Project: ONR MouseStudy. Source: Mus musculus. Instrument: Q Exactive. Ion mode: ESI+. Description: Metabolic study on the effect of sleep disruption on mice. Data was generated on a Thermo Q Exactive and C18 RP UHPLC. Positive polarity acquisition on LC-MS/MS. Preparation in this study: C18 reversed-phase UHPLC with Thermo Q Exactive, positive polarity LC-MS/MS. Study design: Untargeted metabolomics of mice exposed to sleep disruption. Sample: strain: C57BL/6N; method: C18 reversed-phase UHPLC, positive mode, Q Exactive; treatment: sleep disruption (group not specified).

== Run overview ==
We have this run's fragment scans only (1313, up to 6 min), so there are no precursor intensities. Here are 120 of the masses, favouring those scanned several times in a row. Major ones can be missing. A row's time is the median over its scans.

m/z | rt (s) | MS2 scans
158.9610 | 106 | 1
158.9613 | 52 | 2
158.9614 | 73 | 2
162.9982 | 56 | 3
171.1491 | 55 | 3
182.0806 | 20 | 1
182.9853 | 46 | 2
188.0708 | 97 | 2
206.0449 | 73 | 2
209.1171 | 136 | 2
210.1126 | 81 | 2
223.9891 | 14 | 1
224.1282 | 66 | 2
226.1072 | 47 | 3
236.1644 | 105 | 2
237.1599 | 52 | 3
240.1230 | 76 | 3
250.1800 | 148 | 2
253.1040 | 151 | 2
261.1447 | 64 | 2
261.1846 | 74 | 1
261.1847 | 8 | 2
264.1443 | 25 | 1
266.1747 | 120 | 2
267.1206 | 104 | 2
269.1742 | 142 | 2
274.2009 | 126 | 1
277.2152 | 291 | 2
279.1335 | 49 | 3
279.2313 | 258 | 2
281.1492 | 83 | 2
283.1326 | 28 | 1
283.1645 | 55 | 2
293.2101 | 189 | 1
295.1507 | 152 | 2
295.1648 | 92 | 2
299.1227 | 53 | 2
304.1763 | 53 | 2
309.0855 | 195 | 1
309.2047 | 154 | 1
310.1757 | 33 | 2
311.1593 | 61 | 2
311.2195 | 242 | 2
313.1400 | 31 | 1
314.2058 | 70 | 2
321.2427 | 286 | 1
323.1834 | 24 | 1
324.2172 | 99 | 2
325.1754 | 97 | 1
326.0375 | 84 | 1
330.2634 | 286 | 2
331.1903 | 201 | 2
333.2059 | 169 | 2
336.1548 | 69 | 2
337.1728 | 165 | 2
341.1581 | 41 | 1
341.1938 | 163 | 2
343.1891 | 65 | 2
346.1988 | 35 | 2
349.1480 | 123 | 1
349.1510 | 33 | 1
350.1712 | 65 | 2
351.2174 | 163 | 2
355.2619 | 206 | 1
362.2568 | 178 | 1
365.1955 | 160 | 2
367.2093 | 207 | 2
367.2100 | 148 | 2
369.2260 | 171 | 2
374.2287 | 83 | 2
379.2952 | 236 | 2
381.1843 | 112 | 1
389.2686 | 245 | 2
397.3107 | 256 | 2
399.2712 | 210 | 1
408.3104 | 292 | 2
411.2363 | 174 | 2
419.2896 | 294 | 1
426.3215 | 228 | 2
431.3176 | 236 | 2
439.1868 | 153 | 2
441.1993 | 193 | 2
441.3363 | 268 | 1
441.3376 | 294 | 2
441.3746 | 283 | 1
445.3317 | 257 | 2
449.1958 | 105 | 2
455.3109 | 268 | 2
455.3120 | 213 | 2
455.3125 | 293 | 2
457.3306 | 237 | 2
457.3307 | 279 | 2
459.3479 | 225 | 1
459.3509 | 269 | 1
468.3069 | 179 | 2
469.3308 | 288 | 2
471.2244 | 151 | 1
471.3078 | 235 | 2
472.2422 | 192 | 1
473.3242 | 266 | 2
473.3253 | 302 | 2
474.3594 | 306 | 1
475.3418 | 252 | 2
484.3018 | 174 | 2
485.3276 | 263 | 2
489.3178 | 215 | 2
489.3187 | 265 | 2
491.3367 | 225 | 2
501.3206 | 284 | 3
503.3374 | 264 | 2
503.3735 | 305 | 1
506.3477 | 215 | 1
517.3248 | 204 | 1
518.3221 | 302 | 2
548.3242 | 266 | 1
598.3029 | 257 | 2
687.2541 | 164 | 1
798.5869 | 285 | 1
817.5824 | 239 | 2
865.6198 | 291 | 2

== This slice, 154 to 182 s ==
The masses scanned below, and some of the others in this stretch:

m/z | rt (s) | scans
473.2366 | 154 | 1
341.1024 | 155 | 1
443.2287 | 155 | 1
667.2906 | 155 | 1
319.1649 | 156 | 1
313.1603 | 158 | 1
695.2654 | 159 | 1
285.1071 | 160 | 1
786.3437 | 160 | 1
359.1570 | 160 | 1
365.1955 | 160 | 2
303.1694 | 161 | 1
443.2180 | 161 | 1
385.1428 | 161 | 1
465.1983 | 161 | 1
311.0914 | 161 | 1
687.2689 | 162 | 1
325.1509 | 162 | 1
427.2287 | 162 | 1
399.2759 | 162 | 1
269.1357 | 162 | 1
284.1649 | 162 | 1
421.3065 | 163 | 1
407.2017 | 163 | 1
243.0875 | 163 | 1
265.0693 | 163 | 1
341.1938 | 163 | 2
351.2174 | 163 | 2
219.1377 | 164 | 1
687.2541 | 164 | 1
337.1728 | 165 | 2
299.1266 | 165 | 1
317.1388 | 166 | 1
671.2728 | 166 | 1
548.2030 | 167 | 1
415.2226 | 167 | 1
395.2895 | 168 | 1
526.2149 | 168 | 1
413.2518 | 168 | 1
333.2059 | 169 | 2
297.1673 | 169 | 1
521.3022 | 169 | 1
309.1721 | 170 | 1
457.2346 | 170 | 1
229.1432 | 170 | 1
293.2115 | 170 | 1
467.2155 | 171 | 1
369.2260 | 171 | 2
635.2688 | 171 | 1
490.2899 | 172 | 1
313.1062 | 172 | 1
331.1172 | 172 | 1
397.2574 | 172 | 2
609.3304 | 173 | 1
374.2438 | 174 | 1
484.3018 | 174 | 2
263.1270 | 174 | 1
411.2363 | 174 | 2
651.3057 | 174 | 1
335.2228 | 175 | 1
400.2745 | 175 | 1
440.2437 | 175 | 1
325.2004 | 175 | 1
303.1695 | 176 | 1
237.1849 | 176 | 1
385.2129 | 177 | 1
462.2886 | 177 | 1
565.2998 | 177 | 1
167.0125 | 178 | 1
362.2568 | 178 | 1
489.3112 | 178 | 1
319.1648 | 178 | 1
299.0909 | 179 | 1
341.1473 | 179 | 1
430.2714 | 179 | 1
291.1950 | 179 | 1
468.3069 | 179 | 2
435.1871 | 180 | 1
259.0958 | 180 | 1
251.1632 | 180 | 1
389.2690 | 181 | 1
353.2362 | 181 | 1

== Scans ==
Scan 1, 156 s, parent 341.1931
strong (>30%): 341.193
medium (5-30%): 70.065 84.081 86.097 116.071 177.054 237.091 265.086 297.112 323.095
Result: Small ions: 116.071 C5H10NO2+, 86.097 C5H12N+, 84.081 C5H10N+, 70.065 C4H8N+. Possible markers: 86.097 (leucine or isoleucine immonium), 84.081 (lysine or pipecolate immonium), 70.065 (proline immonium).

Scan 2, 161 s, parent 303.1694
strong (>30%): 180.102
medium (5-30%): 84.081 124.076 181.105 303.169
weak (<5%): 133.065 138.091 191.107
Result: Tentative composition C17H23N2O3+. (p = 0.53).
Peak assignments:
m/z 84.081 C5H10N+
m/z 124.076 C7H10NO+ (C10H13NO2 lost)
m/z 133.065 C9H9O+ (C8H14N2O2 lost)
m/z 180.102 C10H14NO2+ (C7H9NO lost)
m/z 303.169 C17H23N2O3+ precursor

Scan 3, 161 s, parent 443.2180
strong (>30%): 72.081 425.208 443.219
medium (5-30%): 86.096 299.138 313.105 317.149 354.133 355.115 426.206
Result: Tentative composition C24H31N2O6+. (p = 0.66).
Peak assignments:
m/z 72.081 C4H10N+
m/z 86.096 C5H12N+
m/z 299.138 C17H19N2O3+ (C7H12O3 lost)
m/z 313.105 C18H17O5+ (C6H14N2O lost)
m/z 317.149 C17H21N2O4+ (C7H10O2 lost)
m/z 354.133 C20H20NO5+ (C4H11NO lost)
m/z 425.208 C24H29N2O5+ (H2O lost)
m/z 443.219 C24H31N2O6+ precursor

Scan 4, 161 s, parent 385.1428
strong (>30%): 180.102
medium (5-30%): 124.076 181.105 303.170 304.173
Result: Ranked ion formulas (unconfirmed): C17H25N2O6S+ 0.26.

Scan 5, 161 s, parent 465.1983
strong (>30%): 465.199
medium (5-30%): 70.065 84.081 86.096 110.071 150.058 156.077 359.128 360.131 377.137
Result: Tentative composition C24H30N2NaO6+. Another ion of the same compound would help confirm this. (p = 0.84).
Peak assignments:
m/z 70.065 C4H8N+
m/z 84.081 C5H10N+
m/z 86.096 C5H12N+
m/z 359.128 C23H19O4+
m/z 465.199 C24H30N2NaO6+ precursor

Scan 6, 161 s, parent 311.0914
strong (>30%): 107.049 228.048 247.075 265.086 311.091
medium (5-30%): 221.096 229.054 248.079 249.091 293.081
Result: Ion formula C18H15O5+; adduct and structure open. (p = 0.99).
Peak assignments:
m/z 107.049 C7H7O+
m/z 221.096 C16H13O+ (C2H2O4 lost)
m/z 247.075 C17H11O2+ (CH2O2 + H2O lost)
m/z 249.091 C17H13O2+ (CH2O3 lost)
m/z 265.086 C17H13O3+ (CH2O2 lost)
m/z 293.081 C18H13O4+ (H2O lost)
m/z 311.091 C18H15O5+ precursor

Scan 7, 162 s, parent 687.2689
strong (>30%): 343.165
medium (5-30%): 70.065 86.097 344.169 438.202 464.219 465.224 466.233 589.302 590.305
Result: Small ions: 86.097 C5H12N+, 70.065 C4H8N+.

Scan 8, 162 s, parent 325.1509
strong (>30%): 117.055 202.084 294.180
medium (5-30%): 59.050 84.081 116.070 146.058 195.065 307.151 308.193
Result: Ion formula C17H22N2NaO3+; adduct and structure open. Another ion of the same compound would help confirm this. (p = 0.93).
Peak assignments:
m/z 59.050 C3H7O+
m/z 84.081 C5H10N+
m/z 116.070 C5H10NO2+
m/z 117.055 C5H9O3+
m/z 146.058 C7H9NNaO+ (C10H13NO2 lost)
m/z 195.065 C11H10NNaO+•
m/z 202.084 C10H13NNaO2+ (C7H9NO lost)

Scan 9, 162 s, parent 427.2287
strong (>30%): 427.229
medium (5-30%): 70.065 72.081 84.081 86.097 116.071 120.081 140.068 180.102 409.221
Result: Small ions: 120.081 C8H10N+, 116.071 C5H10NO2+, 86.097 C5H12N+, 84.081 C5H10N+, 72.081 C4H10N+, 70.065 C4H8N+. Possible markers: 120.081 (phenylalanine immonium), 86.097 (leucine or isoleucine immonium), 84.081 (lysine or pipecolate immonium).

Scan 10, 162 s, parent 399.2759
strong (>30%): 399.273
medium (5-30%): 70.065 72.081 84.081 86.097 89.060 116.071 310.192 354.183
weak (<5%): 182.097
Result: Small ions: 116.071 C5H10NO2+, 89.060 C4H9O2+, 86.097 C5H12N+, 84.081 C5H10N+, 72.081 C4H10N+, 70.065 C4H8N+. Possible markers: 89.060 (polyethylene glycol unit), 86.097 (leucine or isoleucine immonium), 84.081 (lysine or pipecolate immonium). Ranked ion formulas (unconfirmed): C23H35N4O2+ 0.08.

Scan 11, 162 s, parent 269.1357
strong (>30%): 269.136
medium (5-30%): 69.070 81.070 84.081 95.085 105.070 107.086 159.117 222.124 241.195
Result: Small ions: 159.117 C12H15+, 107.086 C8H11+, 105.070 C8H9+, 95.085 C7H11+, 84.081 C5H10N+, 81.070 C6H9+, 69.070 C5H9+. Possible markers: 84.081 (lysine or pipecolate immonium).

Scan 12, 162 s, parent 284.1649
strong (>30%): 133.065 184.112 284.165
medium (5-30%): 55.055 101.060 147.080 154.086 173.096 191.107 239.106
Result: Tentative composition C18H22NO2+. (p = 0.76).
Peak assignments:
m/z 55.055 C4H7+
m/z 101.060 C5H9O2+ (C13H13N lost)
m/z 133.065 C9H9O+ (C9H13NO lost)
m/z 147.080 C10H11O+ (C8H11NO lost)
m/z 154.086 C8H12NO2+ (C10H10 lost)
m/z 173.096 C12H13O+ (C6H9NO lost)
m/z 184.112 C13H14N+ (C5H8O2 lost)
m/z 191.107 C12H15O2+ (C6H7N lost)
m/z 239.106 C16H15O2+ (C2H7N lost)
m/z 284.165 C18H22NO2+ precursor

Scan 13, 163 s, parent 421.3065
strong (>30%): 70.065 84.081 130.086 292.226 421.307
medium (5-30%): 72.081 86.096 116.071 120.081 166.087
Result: Ranked ion formulas (unconfirmed): C24H41N2O4+ 0.52. If right, neutral C24H40N2O4, [M+H]+. Under C24H41N2O4+: peaks explained: 292.226 C18H30NO2+, 166.087 C9H12NO2+, 130.086 C6H12NO2+, 120.081 C8H10N+, 116.071 C5H10NO2+, 86.096 C5H12N+, 84.081 C5H10N+, 72.081 C4H10N+, 70.065 C4H8N+.

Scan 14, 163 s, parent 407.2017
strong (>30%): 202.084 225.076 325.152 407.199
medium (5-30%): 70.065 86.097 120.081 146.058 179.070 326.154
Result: Tentative composition C16H28N6NaO5+. This spectrum alone may not be enough to confirm it. (p = 0.62).
Peak assignments:
m/z 70.065 C4H8N+
m/z 86.097 C5H12N+
m/z 120.081 C8H10N+
m/z 146.058 C7H9NNaO+
m/z 179.070 C10H11O3+
m/z 202.084 C10H13NNaO2+
m/z 225.076 C11H13O5+ (C5H15N6Na lost)
m/z 325.152 C14H21N4O5+ (C2H7N2Na lost)
m/z 407.199 C16H28N6NaO5+ precursor

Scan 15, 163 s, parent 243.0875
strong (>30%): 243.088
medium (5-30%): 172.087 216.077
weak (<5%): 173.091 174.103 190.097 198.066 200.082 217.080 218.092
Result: Level 2: lumichrome | C12H10N4O2 | [M+H]+ | Cc1cc2nc3[nH]c(=O)[nH]c(=O)c3nc2cc1C.
Peak assignments:
m/z 172.087 C10H10N3+ (C2HNO2 lost)
m/z 198.066 C11H8N3O+ (CH3NO lost)
m/z 200.082 C11H10N3O+ (HNCO lost)
m/z 216.077 C11H10N3O2+ (HCN lost)
m/z 243.088 C12H11N4O2+ precursor

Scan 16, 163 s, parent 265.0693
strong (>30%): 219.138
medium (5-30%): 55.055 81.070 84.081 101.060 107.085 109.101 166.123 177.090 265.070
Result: Elutes with scan 15, and together they fit one molecule, C12H10N4O2, as [M+H]+ there and [M+Na]+ here. So this ion is probably C12H10N4NaO2+.

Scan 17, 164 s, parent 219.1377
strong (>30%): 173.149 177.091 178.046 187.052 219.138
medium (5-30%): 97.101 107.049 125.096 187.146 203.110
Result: Precursor loses C3H6 to 177.091. Small ions: 97.101 C7H13+.

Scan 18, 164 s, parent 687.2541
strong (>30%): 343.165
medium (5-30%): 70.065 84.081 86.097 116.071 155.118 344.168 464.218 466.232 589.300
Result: Small ions: 116.071 C5H10NO2+, 86.097 C5H12N+, 84.081 C5H10N+, 70.065 C4H8N+. Possible markers: 86.097 (leucine or isoleucine immonium), 70.065 (proline immonium).

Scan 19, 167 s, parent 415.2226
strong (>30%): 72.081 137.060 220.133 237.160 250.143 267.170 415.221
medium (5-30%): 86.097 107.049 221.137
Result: Likely formula C23H30N2O5 ([M+H]+, ion C23H31N2O5+). (p = 0.99). Class: Phenols.
Ranked candidates for C23H30N2O5 [M+H]+:
COc1cc(CCC(=O)NCCCCNC(=O)CCc2ccc(O)cc2)ccc1O (in silico) 0.21
not listed 0.79
Peak assignments:
m/z 72.081 C4H10N+
m/z 86.097 C5H12N+
m/z 107.049 C7H7O+
m/z 137.060 C8H9O2+
m/z 220.133 C13H18NO2+ (C10H13NO3 lost)
m/z 237.160 C13H21N2O2+ (C10H10O3 lost)
m/z 250.143 C14H20NO3+ (C9H11NO2 lost)
m/z 267.170 C14H23N2O3+ (C9H8O2 lost)
m/z 415.221 C23H31N2O5+ precursor

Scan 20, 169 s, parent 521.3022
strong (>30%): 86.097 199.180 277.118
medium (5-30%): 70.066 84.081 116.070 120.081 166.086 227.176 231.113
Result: Small ions: 120.081 C8H10N+, 116.070 C5H10NO2+, 86.097 C5H12N+, 84.081 C5H10N+, 70.066 C4H8N+. Possible markers: 120.081 (phenylalanine immonium), 86.097 (leucine or isoleucine immonium), 70.066 (proline immonium).

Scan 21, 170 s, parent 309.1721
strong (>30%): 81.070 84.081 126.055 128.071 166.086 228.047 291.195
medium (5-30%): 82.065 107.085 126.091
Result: Small ions: 107.085 C8H11+, 84.081 C5H10N+, 82.065 C5H8N+, 81.070 C6H9+. Possible markers: 84.081 (lysine or pipecolate immonium).

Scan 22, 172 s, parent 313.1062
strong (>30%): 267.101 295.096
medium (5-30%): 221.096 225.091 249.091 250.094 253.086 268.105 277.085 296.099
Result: Likely formula C18H16O5 ([M+H]+, ion C18H17O5+). (p = 0.89).
Peak assignments:
m/z 221.096 C16H13O+ (C2H4O4 lost)
m/z 225.091 C15H13O2+ (C3H4O3 lost)
m/z 249.091 C17H13O2+ (CH2O2 + H2O lost)
m/z 253.086 C16H13O3+ (C2H4O2 lost)
m/z 267.101 C17H15O3+ (CH2O2 lost)
m/z 277.085 C18H13O3+ (2 H2O lost)
m/z 295.096 C18H15O4+ (H2O lost)

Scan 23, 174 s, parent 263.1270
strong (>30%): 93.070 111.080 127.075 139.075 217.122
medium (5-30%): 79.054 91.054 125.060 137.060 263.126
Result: Ion formula C15H19O4+; adduct and structure open. (p = 1.00).
Peak assignments:
m/z 79.054 C6H7+ (C9H12O4 lost)
m/z 91.054 C7H7+ (C8H12O4 lost)
m/z 93.070 C7H9+ (C8H10O4 lost)
m/z 111.080 C7H11O+ (C8H8O3 lost)
m/z 125.060 C7H9O2+ (C8H10O2 lost)
m/z 127.075 C7H11O2+ (C8H8O2 lost)
m/z 137.060 C8H9O2+ (C7H10O2 lost)
m/z 139.075 C8H11O2+ (C7H8O2 lost)
m/z 217.122 C14H17O2+ (CH2O2 lost)
m/z 263.126 C15H19O4+ precursor

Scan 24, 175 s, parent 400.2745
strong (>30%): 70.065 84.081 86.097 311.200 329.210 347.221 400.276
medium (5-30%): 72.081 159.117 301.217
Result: Small ions: 159.117 C12H15+, 86.097 C5H12N+, 84.081 C5H10N+, 72.081 C4H10N+, 70.065 C4H8N+. Possible markers: 86.097 (leucine or isoleucine immonium), 84.081 (lysine or pipecolate immonium), 70.065 (proline immonium).

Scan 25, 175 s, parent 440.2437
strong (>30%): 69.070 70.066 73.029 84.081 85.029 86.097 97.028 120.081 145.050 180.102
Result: Ranked ion formulas (unconfirmed): C26H34NO5+ 0.62; C23H38NO5S+ 0.10. Under C26H34NO5+: assigned ions: 180.102 C10H14NO2+, 145.050 C6H9O4+, 120.081 C8H10N+, 97.028 C5H5O2+, 86.097 C5H12N+, 85.029 C4H5O2+, 84.081 C5H10N+, 73.029 C3H5O2+, 70.066 C4H8N+, 69.070 C5H9+.

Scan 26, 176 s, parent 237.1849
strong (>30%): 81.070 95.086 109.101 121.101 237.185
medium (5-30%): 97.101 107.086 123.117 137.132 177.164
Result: Likely formula C15H24O2 ([M+H]+, ion C15H25O2+). (p = 0.87).
Peak assignments:
m/z 81.070 C6H9+ (C9H16O2 lost)
m/z 95.086 C7H11+ (C8H14O2 lost)
m/z 97.101 C7H13+ (C8H12O2 lost)
m/z 107.086 C8H11+ (C7H14O2 lost)
m/z 109.101 C8H13+ (C7H12O2 lost)
m/z 123.117 C9H15+ (C6H10O2 lost)
m/z 137.132 C10H17+ (C5H8O2 lost)
m/z 177.164 C13H21+ (C2H4O2 lost)
m/z 237.185 C15H25O2+ precursor

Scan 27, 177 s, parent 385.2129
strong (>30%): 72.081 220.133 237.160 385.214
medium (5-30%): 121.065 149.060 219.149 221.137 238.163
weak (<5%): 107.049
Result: Ion formula C22H29N2O4+; adduct and structure open. (p = 0.98).
Peak assignments:
m/z 72.081 C4H10N+
m/z 121.065 C8H9O+
m/z 149.060 C9H9O2+
m/z 219.149 C13H19N2O+ (C9H10O3 lost)
m/z 220.133 C13H18NO2+ (C9H11NO2 lost)
m/z 237.160 C13H21N2O2+ (C9H8O2 lost)
m/z 385.214 C22H29N2O4+ precursor

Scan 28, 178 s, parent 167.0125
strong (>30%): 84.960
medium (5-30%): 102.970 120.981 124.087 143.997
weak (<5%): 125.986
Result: Reads as calcium adduct ion (CaC5H7N2O2+). (p = 0.89)

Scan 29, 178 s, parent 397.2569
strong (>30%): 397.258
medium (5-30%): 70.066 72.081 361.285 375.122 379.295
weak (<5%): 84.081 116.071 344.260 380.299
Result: Small ions: 116.071 C5H10NO2+, 84.081 C5H10N+, 72.081 C4H10N+, 70.066 C4H8N+. Possible markers: 84.081 (lysine or pipecolate immonium), 70.066 (proline immonium).

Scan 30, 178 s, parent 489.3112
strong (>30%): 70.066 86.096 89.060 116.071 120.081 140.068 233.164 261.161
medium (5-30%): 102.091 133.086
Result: Small ions: 120.081 C8H10N+, 116.071 C5H10NO2+, 89.060 C4H9O2+, 86.096 C5H12N+, 70.066 C4H8N+. Possible markers: 120.081 (phenylalanine immonium), 89.060 (polyethylene glycol unit), 86.096 (leucine or isoleucine immonium).

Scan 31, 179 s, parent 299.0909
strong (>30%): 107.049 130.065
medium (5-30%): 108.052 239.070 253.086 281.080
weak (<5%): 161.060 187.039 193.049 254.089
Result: Likely formula C17H14O5 ([M+H]+, ion C17H15O5+). (p = 0.90).
Ranked candidates for C17H14O5 [M+H]+:
O=C1C=C(c2ccc(O)cc2O)C(Cc2ccc(O)cc2)O1 0.50
Eutypoid D, O=C1OCC(Cc2ccc(O)cc2)=C1c1cc(O)cc(O)c1 0.04
O=C(O)C=C1c2ccc(O)cc2OC1Cc1ccc(O)cc1 0.04
not listed 0.42
Peak assignments:
m/z 107.049 C7H7O+ (C10H8O4 lost)
m/z 161.060 C10H9O2+ (C7H6O3 lost)
m/z 187.039 C11H7O3+ (C6H8O2 lost)
m/z 193.049 C10H9O4+ (C7H6O lost)
m/z 239.070 C15H11O3+ (C2H4O2 lost)
m/z 253.086 C16H13O3+ (CH2O2 lost)
m/z 281.080 C17H13O4+ (H2O lost)

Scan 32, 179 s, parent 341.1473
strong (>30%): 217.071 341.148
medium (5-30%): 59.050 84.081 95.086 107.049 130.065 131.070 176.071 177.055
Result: Small ions: 130.065 C9H8N+, 95.086 C7H11+, 84.081 C5H10N+, 59.050 C3H7O+. Possible markers: 130.065 (indole methylene).

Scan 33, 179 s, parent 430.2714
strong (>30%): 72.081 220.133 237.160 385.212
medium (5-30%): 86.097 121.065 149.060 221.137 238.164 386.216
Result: Small ions: 86.097 C5H12N+, 72.081 C4H10N+.

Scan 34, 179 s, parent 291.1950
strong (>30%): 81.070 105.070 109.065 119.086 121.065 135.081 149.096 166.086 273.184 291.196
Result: Precursor loses H2O to 273.184. Small ions: 119.086 C9H11+, 105.070 C8H9+, 81.070 C6H9+.

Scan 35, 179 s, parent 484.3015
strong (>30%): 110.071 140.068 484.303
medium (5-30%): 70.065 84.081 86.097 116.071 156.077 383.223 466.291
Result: Likely formula C24H41N3O7 ([M+H]+, ion C24H42N3O7+). (p = 0.75). Class: Carboxylic acids and derivatives. A better scan would help confirm this.
Peak assignments:
m/z 70.065 C4H8N+
m/z 84.081 C5H10N+
m/z 86.097 C5H12N+
m/z 110.071 C5H8N3+
m/z 116.071 C5H10NO2+
m/z 156.077 C6H10N3O2+
m/z 466.291 C24H40N3O6+ (H2O lost)
m/z 484.303 C24H42N3O7+ precursor

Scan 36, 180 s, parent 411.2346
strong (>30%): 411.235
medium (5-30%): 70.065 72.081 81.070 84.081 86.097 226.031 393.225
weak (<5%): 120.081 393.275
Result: Precursor loses H2O to 393.225. Small ions: 120.081 C8H10N+, 86.097 C5H12N+, 84.081 C5H10N+, 81.070 C6H9+, 72.081 C4H10N+, 70.065 C4H8N+. Possible markers: 120.081 (phenylalanine immonium), 86.097 (leucine or isoleucine immonium), 84.081 (lysine or pipecolate immonium). Ranked ion formulas (unconfirmed): C17H35N2O9+ 0.45.

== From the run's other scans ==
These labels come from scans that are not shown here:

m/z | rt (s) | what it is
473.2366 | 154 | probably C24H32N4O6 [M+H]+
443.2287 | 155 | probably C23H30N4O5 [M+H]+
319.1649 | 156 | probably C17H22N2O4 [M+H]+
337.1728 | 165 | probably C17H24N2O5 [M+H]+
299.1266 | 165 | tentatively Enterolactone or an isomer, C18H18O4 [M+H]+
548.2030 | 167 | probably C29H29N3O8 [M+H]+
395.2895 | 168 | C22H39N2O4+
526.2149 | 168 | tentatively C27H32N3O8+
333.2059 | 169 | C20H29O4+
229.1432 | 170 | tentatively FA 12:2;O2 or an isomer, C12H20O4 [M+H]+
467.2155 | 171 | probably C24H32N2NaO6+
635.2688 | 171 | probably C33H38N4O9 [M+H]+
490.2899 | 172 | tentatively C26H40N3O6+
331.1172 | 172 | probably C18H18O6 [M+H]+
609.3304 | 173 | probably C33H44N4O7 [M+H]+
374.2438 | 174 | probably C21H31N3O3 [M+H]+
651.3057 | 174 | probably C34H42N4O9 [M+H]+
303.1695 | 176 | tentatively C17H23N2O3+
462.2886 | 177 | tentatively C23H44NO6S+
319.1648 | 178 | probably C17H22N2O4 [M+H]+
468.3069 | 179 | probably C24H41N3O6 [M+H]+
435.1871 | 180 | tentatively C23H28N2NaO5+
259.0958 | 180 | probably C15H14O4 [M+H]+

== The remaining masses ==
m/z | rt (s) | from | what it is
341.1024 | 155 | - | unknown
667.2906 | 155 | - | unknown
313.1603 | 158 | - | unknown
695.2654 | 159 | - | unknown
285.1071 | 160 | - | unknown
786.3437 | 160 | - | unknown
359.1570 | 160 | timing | probably [M+Na]+ of the molecule that gives 337.1728 (C17H24N2O5)
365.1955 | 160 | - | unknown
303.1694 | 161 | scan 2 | tentatively C17H23N2O3+
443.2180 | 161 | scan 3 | tentatively C24H31N2O6+
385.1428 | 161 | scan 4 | unknown
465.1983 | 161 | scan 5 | tentatively C24H30N2NaO6+
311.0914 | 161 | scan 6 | C18H15O5+
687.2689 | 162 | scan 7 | unknown
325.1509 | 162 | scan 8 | probably C17H22N2NaO3+
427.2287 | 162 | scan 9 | unknown
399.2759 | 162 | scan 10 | unknown
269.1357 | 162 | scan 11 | unknown
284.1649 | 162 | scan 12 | tentatively C18H22NO2+
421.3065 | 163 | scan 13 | unknown
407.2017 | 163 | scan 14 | tentatively C16H28N6NaO5+
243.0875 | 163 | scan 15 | putatively lumichrome, C12H10N4O2 [M+H]+
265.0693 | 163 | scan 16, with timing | probably [M+Na]+ of the molecule that gives 243.0875 (putatively lumichrome)
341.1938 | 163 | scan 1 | unknown
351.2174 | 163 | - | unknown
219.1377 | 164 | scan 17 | unknown
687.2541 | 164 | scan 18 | unknown
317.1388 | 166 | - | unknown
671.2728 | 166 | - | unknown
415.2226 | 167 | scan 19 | probably C23H30N2O5 [M+H]+
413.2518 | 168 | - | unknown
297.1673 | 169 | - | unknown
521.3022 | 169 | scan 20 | unknown
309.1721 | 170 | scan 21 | unknown
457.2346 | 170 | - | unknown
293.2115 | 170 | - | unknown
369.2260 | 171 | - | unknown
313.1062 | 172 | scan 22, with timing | probably [M+H-H2O]+ of the molecule that gives 331.1172 (C18H18O6)
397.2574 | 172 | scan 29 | unknown
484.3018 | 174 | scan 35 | probably C24H41N3O7 [M+H]+
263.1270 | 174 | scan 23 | C15H19O4+
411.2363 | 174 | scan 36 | unknown
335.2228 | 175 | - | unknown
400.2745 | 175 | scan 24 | unknown
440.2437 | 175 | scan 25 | unknown
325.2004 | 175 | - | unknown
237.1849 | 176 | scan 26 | probably C15H24O2 [M+H]+
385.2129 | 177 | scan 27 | C22H29N2O4+
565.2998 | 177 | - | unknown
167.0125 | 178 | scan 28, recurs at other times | probably a calcium adduct ion (perhaps background, or a peak's tail)
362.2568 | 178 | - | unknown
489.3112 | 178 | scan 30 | unknown
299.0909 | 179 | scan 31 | probably C17H14O5 [M+H]+
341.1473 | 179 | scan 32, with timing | probably [M+Na]+ of the molecule that gives 319.1648 (C17H22N2O4)
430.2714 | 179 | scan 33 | unknown
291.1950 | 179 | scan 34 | unknown
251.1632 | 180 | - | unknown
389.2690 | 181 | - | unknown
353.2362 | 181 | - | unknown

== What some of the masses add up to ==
- At 163 s, 2 masses probably come from one molecule, putatively lumichrome (C12H10N4O2): 243.0875 [M+H]+ and 265.0693 [M+Na]+.
- At 165 s, 2 masses probably come from one molecule, C17H24N2O5: 337.1728 [M+H]+ and 359.1570 [M+Na]+.
- At 172 s, 2 masses probably come from one molecule, C18H18O6: 331.1172 [M+H]+ and 313.1062 [M+H-H2O]+.
- At 178 s, 2 masses probably come from one molecule, C17H22N2O4: 319.1648 [M+H]+ and 341.1473 [M+Na]+.